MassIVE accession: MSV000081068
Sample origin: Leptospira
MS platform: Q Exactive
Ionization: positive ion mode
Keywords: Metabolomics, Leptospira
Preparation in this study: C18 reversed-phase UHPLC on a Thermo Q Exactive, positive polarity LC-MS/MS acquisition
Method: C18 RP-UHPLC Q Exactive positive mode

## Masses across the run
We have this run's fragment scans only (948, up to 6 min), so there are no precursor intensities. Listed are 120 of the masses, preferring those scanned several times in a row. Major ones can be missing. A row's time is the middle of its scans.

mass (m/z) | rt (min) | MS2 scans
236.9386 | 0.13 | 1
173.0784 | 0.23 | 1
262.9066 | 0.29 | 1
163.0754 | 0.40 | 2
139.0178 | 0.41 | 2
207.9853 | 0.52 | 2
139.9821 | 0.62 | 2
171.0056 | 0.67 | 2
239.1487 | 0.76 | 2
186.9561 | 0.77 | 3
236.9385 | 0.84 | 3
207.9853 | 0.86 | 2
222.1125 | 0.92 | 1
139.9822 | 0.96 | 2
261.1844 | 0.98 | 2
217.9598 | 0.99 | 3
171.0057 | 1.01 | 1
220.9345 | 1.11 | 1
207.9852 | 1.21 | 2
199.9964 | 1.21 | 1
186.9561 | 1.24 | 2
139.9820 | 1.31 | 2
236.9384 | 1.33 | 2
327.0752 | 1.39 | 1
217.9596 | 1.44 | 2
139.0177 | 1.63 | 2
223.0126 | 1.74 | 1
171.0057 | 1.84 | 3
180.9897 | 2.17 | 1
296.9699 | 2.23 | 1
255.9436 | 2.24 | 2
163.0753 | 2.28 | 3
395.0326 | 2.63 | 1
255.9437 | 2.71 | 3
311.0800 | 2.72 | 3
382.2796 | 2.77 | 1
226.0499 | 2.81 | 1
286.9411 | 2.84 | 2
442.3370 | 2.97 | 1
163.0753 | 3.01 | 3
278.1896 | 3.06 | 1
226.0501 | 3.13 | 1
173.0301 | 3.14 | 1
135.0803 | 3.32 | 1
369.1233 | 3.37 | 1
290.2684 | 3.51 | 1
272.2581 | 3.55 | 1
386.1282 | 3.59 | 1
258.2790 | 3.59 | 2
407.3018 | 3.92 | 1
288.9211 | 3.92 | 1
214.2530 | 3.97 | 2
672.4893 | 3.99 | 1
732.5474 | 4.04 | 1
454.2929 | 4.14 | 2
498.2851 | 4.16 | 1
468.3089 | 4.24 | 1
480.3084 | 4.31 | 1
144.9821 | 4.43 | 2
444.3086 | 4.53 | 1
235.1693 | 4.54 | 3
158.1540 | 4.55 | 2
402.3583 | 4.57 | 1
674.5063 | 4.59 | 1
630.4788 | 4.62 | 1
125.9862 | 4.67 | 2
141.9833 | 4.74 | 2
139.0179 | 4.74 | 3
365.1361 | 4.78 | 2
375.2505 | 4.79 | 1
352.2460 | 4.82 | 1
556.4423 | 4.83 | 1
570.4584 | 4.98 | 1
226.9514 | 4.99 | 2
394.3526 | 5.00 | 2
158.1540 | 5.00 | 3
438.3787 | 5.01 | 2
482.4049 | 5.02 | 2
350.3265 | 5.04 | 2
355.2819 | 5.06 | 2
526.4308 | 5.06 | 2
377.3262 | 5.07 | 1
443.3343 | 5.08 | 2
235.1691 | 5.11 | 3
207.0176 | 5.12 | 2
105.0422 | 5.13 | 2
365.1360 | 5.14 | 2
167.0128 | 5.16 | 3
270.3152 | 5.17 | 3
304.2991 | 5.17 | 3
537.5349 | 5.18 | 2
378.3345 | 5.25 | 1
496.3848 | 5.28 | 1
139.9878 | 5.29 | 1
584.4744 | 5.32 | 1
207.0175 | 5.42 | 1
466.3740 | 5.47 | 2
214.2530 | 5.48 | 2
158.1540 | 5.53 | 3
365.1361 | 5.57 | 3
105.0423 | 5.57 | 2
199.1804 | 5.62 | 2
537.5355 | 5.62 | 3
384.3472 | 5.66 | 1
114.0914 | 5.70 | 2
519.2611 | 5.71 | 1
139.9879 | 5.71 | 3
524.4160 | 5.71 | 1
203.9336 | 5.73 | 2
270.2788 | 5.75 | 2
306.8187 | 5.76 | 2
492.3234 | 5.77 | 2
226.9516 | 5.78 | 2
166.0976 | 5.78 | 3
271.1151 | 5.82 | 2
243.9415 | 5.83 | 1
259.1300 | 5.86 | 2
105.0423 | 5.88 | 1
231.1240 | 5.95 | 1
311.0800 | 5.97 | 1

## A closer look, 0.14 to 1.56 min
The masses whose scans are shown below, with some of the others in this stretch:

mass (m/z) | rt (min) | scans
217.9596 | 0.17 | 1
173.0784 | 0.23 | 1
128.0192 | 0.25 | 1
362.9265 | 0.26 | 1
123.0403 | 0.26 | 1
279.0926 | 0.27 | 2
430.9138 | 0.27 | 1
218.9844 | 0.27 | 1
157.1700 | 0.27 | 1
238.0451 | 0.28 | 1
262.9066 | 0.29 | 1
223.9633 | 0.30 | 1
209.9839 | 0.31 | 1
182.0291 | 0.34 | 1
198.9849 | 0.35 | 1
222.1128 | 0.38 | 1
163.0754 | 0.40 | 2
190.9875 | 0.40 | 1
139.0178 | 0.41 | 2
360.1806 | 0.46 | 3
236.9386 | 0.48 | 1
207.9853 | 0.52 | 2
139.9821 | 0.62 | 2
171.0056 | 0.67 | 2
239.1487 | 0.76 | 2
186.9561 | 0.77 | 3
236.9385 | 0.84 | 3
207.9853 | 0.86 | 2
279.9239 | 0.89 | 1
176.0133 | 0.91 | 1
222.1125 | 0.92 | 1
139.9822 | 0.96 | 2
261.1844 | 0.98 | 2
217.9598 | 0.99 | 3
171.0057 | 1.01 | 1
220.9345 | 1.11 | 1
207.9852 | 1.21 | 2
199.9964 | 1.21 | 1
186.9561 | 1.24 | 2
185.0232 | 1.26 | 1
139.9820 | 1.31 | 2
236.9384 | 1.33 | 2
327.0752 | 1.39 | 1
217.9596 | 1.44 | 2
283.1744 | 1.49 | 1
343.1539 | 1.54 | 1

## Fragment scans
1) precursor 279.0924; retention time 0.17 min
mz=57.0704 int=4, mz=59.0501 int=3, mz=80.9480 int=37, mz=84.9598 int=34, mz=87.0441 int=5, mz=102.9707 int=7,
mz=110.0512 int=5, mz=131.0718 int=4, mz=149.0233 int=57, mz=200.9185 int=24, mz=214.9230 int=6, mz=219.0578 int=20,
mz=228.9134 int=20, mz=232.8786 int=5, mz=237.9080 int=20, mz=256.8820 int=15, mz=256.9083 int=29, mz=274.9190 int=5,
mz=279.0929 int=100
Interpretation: Ion formula probably C18H16OP+. A better scan would help confirm this. Much of the strong signal is not assigned to this ion.

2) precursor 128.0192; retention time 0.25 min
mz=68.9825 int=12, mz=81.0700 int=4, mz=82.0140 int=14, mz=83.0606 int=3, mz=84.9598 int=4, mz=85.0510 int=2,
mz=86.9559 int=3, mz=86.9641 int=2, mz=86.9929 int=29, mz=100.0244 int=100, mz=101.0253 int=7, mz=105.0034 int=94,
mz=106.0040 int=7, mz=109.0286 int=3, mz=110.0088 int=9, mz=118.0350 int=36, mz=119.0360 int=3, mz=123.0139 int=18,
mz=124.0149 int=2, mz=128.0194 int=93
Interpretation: Probably not a sample metabolite as such: magnesium adduct ion, MgC3H6NO3+.

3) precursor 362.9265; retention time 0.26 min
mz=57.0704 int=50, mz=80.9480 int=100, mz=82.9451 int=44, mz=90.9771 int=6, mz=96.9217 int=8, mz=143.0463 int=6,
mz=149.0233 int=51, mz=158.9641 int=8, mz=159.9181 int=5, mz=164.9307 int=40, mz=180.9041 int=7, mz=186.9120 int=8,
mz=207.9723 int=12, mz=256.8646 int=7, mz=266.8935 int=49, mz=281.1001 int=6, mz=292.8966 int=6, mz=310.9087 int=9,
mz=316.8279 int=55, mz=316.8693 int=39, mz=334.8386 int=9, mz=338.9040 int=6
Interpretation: Reads as salt cluster ion.

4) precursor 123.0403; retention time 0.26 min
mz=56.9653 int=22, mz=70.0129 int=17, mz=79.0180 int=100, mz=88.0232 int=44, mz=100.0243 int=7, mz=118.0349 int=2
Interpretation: Probably not a sample metabolite as such: magnesium adduct ion, MgC4H7N2O+. A better scan would help confirm this.

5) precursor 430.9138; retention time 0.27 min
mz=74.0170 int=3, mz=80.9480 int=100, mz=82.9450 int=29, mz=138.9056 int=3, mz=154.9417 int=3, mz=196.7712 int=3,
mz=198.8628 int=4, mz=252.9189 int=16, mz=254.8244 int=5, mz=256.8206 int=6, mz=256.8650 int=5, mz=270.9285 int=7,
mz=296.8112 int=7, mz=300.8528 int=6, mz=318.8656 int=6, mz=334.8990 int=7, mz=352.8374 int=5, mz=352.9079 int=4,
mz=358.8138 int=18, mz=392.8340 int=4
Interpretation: Reads as salt cluster ion.

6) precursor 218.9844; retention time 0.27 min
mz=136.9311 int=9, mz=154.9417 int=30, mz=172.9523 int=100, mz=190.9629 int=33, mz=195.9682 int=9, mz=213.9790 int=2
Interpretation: Reads as inorganic or metal-containing ion.

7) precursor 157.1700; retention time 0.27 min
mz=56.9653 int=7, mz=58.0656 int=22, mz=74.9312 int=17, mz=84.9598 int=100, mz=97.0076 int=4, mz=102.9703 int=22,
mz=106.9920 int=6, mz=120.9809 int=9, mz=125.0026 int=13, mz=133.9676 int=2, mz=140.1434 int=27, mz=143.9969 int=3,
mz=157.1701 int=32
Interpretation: Ion formula C9H21N2+; adduct and structure open. Much of the strong signal is not assigned to this ion.

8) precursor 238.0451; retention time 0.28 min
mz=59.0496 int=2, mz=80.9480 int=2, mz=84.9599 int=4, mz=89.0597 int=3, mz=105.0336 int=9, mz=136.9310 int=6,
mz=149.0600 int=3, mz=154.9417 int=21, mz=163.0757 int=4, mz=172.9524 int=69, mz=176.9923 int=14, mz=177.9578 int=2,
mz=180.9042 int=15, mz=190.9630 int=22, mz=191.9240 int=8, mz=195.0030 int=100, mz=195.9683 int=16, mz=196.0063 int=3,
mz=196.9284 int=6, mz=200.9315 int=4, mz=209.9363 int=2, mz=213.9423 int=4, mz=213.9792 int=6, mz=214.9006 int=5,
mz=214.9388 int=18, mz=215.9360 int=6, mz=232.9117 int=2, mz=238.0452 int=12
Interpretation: Tentatively glycerol-3-phosphoethanolamine, NCCOP(=O)(O)OCC(O)CO (C5H14NO6P, [M+Na]+). Much of the strong signal is not assigned to this ion.

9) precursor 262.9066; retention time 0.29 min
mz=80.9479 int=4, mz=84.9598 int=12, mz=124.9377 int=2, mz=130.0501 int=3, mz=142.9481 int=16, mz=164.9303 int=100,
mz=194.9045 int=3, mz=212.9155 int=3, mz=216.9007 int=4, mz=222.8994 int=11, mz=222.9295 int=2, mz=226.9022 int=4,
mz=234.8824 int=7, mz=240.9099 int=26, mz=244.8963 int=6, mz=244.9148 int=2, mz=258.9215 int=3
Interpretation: Reads as inorganic or metal-containing ion.

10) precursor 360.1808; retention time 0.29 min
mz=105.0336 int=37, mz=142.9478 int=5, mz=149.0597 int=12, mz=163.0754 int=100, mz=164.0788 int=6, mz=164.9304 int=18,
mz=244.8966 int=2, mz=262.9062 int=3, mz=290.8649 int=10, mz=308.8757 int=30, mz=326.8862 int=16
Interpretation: [M+NH4]+ of C20H22O5; a weak lead is Di(propylene glycol) dibenzoate, CC(COCC(C)OC(=O)c1ccccc1)OC(=O)c1ccccc1 or something close to it. Likely class: Benzene and substituted derivatives. A better scan would help confirm this.
Possible structures for C20H22O5 [M+NH4]+ (probability):
  0.29 Di(propylene glycol) dibenzoate, CC(COCC(C)OC(=O)c1ccccc1)OC(=O)c1ccccc1
  0.15 2-(2-benzoyloxypropoxy)propyl benzoate, CC(COC(=O)c1ccccc1)OCC(C)OC(=O)c1ccccc1
  0.08 2-(1-benzoyloxypropan-2-yloxy)propyl benzoate, CC(COC(=O)c1ccccc1)OC(C)COC(=O)c1ccccc1
  0.04 3-(3-benzoyloxypropoxy)propyl benzoate, O=C(OCCCOCCCOC(=O)c1ccccc1)c1ccccc1
  0.44 none of these
Annotated peaks:
  105.0336 C7H5O+
  149.0597 C9H9O2+
  163.0754 C10H11O2+

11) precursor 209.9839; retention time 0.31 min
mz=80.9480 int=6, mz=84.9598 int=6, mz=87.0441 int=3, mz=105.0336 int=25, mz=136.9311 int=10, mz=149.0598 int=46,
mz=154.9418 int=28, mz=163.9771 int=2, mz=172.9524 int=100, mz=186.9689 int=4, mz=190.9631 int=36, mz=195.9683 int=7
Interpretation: Reads as inorganic or metal-containing ion.

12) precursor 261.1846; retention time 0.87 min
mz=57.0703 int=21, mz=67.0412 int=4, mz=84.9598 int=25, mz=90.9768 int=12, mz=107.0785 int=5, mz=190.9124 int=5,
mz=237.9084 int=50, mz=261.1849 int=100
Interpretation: Ion formula probably C17H25O2+. The call may need more than this one scan.

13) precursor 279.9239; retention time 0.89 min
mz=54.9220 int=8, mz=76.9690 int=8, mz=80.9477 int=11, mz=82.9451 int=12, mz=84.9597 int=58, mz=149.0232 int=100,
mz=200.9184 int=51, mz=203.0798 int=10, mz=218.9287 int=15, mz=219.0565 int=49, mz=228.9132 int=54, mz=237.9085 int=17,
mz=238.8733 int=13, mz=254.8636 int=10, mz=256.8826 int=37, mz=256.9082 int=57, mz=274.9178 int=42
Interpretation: Reads as inorganic or metal-containing ion.

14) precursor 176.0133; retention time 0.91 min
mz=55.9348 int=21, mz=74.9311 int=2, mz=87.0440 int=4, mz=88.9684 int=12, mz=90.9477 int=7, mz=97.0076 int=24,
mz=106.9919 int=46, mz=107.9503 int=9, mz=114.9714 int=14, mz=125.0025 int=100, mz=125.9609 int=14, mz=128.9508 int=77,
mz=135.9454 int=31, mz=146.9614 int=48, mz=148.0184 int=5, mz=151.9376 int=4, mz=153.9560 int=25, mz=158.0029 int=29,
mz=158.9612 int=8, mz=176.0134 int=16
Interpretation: Reads as inorganic or metal-containing ion. A better scan would help confirm this.

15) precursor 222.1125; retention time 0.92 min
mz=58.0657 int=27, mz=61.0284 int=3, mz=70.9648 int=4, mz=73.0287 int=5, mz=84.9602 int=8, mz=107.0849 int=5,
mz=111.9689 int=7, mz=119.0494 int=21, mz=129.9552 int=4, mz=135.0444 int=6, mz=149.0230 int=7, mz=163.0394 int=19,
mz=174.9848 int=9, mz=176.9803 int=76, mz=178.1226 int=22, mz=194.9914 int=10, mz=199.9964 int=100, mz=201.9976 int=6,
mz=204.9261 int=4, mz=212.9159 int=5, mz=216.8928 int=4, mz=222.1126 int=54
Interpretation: Ion formula probably C12H16NO3+. Much of the strong signal is not assigned to this ion.

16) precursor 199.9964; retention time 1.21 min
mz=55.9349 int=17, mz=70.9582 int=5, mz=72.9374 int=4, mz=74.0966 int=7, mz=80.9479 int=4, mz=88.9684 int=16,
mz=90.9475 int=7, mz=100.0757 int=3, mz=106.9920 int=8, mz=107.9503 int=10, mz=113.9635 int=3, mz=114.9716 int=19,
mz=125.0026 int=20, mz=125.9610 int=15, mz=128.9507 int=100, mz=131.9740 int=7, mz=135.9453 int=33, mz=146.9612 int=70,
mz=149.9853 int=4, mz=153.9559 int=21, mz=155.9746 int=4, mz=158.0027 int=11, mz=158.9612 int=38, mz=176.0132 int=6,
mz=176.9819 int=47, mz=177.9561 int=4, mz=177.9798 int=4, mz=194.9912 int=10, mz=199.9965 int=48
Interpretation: Reads as inorganic or metal-containing ion.

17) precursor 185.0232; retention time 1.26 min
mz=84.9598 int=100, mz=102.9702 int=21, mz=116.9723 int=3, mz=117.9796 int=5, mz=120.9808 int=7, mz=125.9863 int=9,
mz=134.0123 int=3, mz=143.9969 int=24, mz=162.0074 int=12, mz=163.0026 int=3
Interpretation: Probably not a sample metabolite as such: calcium adduct ion, CaC5H9N2O3+.

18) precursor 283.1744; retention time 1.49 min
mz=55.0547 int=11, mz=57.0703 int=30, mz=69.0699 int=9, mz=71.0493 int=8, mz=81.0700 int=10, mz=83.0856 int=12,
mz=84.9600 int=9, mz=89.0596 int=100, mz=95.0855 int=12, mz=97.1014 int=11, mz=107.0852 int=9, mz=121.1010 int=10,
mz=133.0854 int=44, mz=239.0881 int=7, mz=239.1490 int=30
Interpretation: [M+H]+ of C12H26O7; probably Hexaethylene glycol, OCCOCCOCCOCCOCCOCCO or a near isomer.
Possible structures for C12H26O7 [M+H]+ (probability):
  0.47 Hexaethylene glycol, OCCOCCOCCOCCOCCOCCO
  0.53 none of these
Annotated peaks:
  55.0547 C4H7+
  57.0703 C4H9+
  69.0699 C5H9+
  71.0493 C4H7O+
  81.0700 C6H9+
  83.0856 C6H11+
  89.0596 C4H9O2+
  95.0855 C7H11+
  97.1014 C7H13+
  107.0852 C8H11+
  121.1010 C9H13+
  133.0854 C6H13O3+
  239.1490 C10H23O6+

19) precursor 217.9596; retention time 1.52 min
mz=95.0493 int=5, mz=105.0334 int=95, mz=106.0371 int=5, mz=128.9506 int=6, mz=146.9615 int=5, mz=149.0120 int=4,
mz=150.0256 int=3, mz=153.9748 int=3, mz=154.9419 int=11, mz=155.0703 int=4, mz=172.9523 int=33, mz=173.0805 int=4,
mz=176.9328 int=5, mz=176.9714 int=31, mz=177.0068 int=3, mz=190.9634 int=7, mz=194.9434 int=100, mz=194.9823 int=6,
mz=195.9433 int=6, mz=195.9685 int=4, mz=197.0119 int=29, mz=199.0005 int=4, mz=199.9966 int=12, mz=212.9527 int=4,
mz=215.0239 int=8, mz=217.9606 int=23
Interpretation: Reads as inorganic or metal-containing ion.

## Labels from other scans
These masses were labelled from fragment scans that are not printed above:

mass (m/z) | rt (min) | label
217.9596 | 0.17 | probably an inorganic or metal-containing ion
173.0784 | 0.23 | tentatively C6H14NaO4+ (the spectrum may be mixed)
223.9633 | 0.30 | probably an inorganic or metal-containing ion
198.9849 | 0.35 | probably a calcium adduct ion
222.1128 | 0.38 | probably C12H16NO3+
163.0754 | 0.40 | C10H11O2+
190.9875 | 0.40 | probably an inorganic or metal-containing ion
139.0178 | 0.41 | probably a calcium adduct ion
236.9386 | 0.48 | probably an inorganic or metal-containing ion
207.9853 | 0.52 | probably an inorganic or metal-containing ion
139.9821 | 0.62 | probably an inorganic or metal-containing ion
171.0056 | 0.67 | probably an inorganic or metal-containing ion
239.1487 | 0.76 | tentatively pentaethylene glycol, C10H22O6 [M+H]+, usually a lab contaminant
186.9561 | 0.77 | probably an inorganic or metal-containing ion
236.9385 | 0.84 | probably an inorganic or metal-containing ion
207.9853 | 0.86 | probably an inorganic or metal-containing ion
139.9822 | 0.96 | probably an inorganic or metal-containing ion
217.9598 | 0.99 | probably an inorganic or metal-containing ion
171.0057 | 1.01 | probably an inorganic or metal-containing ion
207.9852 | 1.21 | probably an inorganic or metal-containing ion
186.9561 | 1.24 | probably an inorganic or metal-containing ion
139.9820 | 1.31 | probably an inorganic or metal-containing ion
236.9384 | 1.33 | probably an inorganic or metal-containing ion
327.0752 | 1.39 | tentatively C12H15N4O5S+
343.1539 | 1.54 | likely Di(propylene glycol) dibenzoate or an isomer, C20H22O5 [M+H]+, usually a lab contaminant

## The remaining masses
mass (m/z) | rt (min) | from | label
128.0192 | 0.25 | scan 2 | probably a magnesium adduct ion
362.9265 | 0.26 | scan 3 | probably a salt cluster ion
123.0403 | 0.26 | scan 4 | probably a magnesium adduct ion
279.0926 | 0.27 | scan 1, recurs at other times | tentatively C18H16OP+ (the spectrum may be mixed) (perhaps background, or a peak's tail)
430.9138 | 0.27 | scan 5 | probably a salt cluster ion
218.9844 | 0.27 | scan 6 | probably an inorganic or metal-containing ion
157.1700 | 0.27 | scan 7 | probably C9H21N2+ (the spectrum may be mixed)
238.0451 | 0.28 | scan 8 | tentatively glycerol-3-phosphoethanolamine, C5H14NO6P [M+Na]+ (the spectrum may be mixed)
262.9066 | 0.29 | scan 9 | probably an inorganic or metal-containing ion
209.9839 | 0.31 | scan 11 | probably an inorganic or metal-containing ion
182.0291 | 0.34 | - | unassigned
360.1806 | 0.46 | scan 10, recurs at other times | tentatively Di(propylene glycol) dibenzoate or an isomer, C20H22O5 [M+NH4]+, usually a lab contaminant (perhaps background, or a peak's tail)
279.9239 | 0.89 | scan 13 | probably an inorganic or metal-containing ion
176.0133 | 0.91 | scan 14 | probably an inorganic or metal-containing ion
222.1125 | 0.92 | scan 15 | tentatively C12H16NO3+ (the spectrum may be mixed)
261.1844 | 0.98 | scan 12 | tentatively C17H25O2+
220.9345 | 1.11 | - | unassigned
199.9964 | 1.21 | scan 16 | probably an inorganic or metal-containing ion
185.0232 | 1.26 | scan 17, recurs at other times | probably a calcium adduct ion (perhaps background, or a peak's tail)
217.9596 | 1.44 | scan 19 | probably an inorganic or metal-containing ion
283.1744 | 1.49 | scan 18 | likely Hexaethylene glycol or an isomer, C12H26O7 [M+H]+, usually a lab contaminant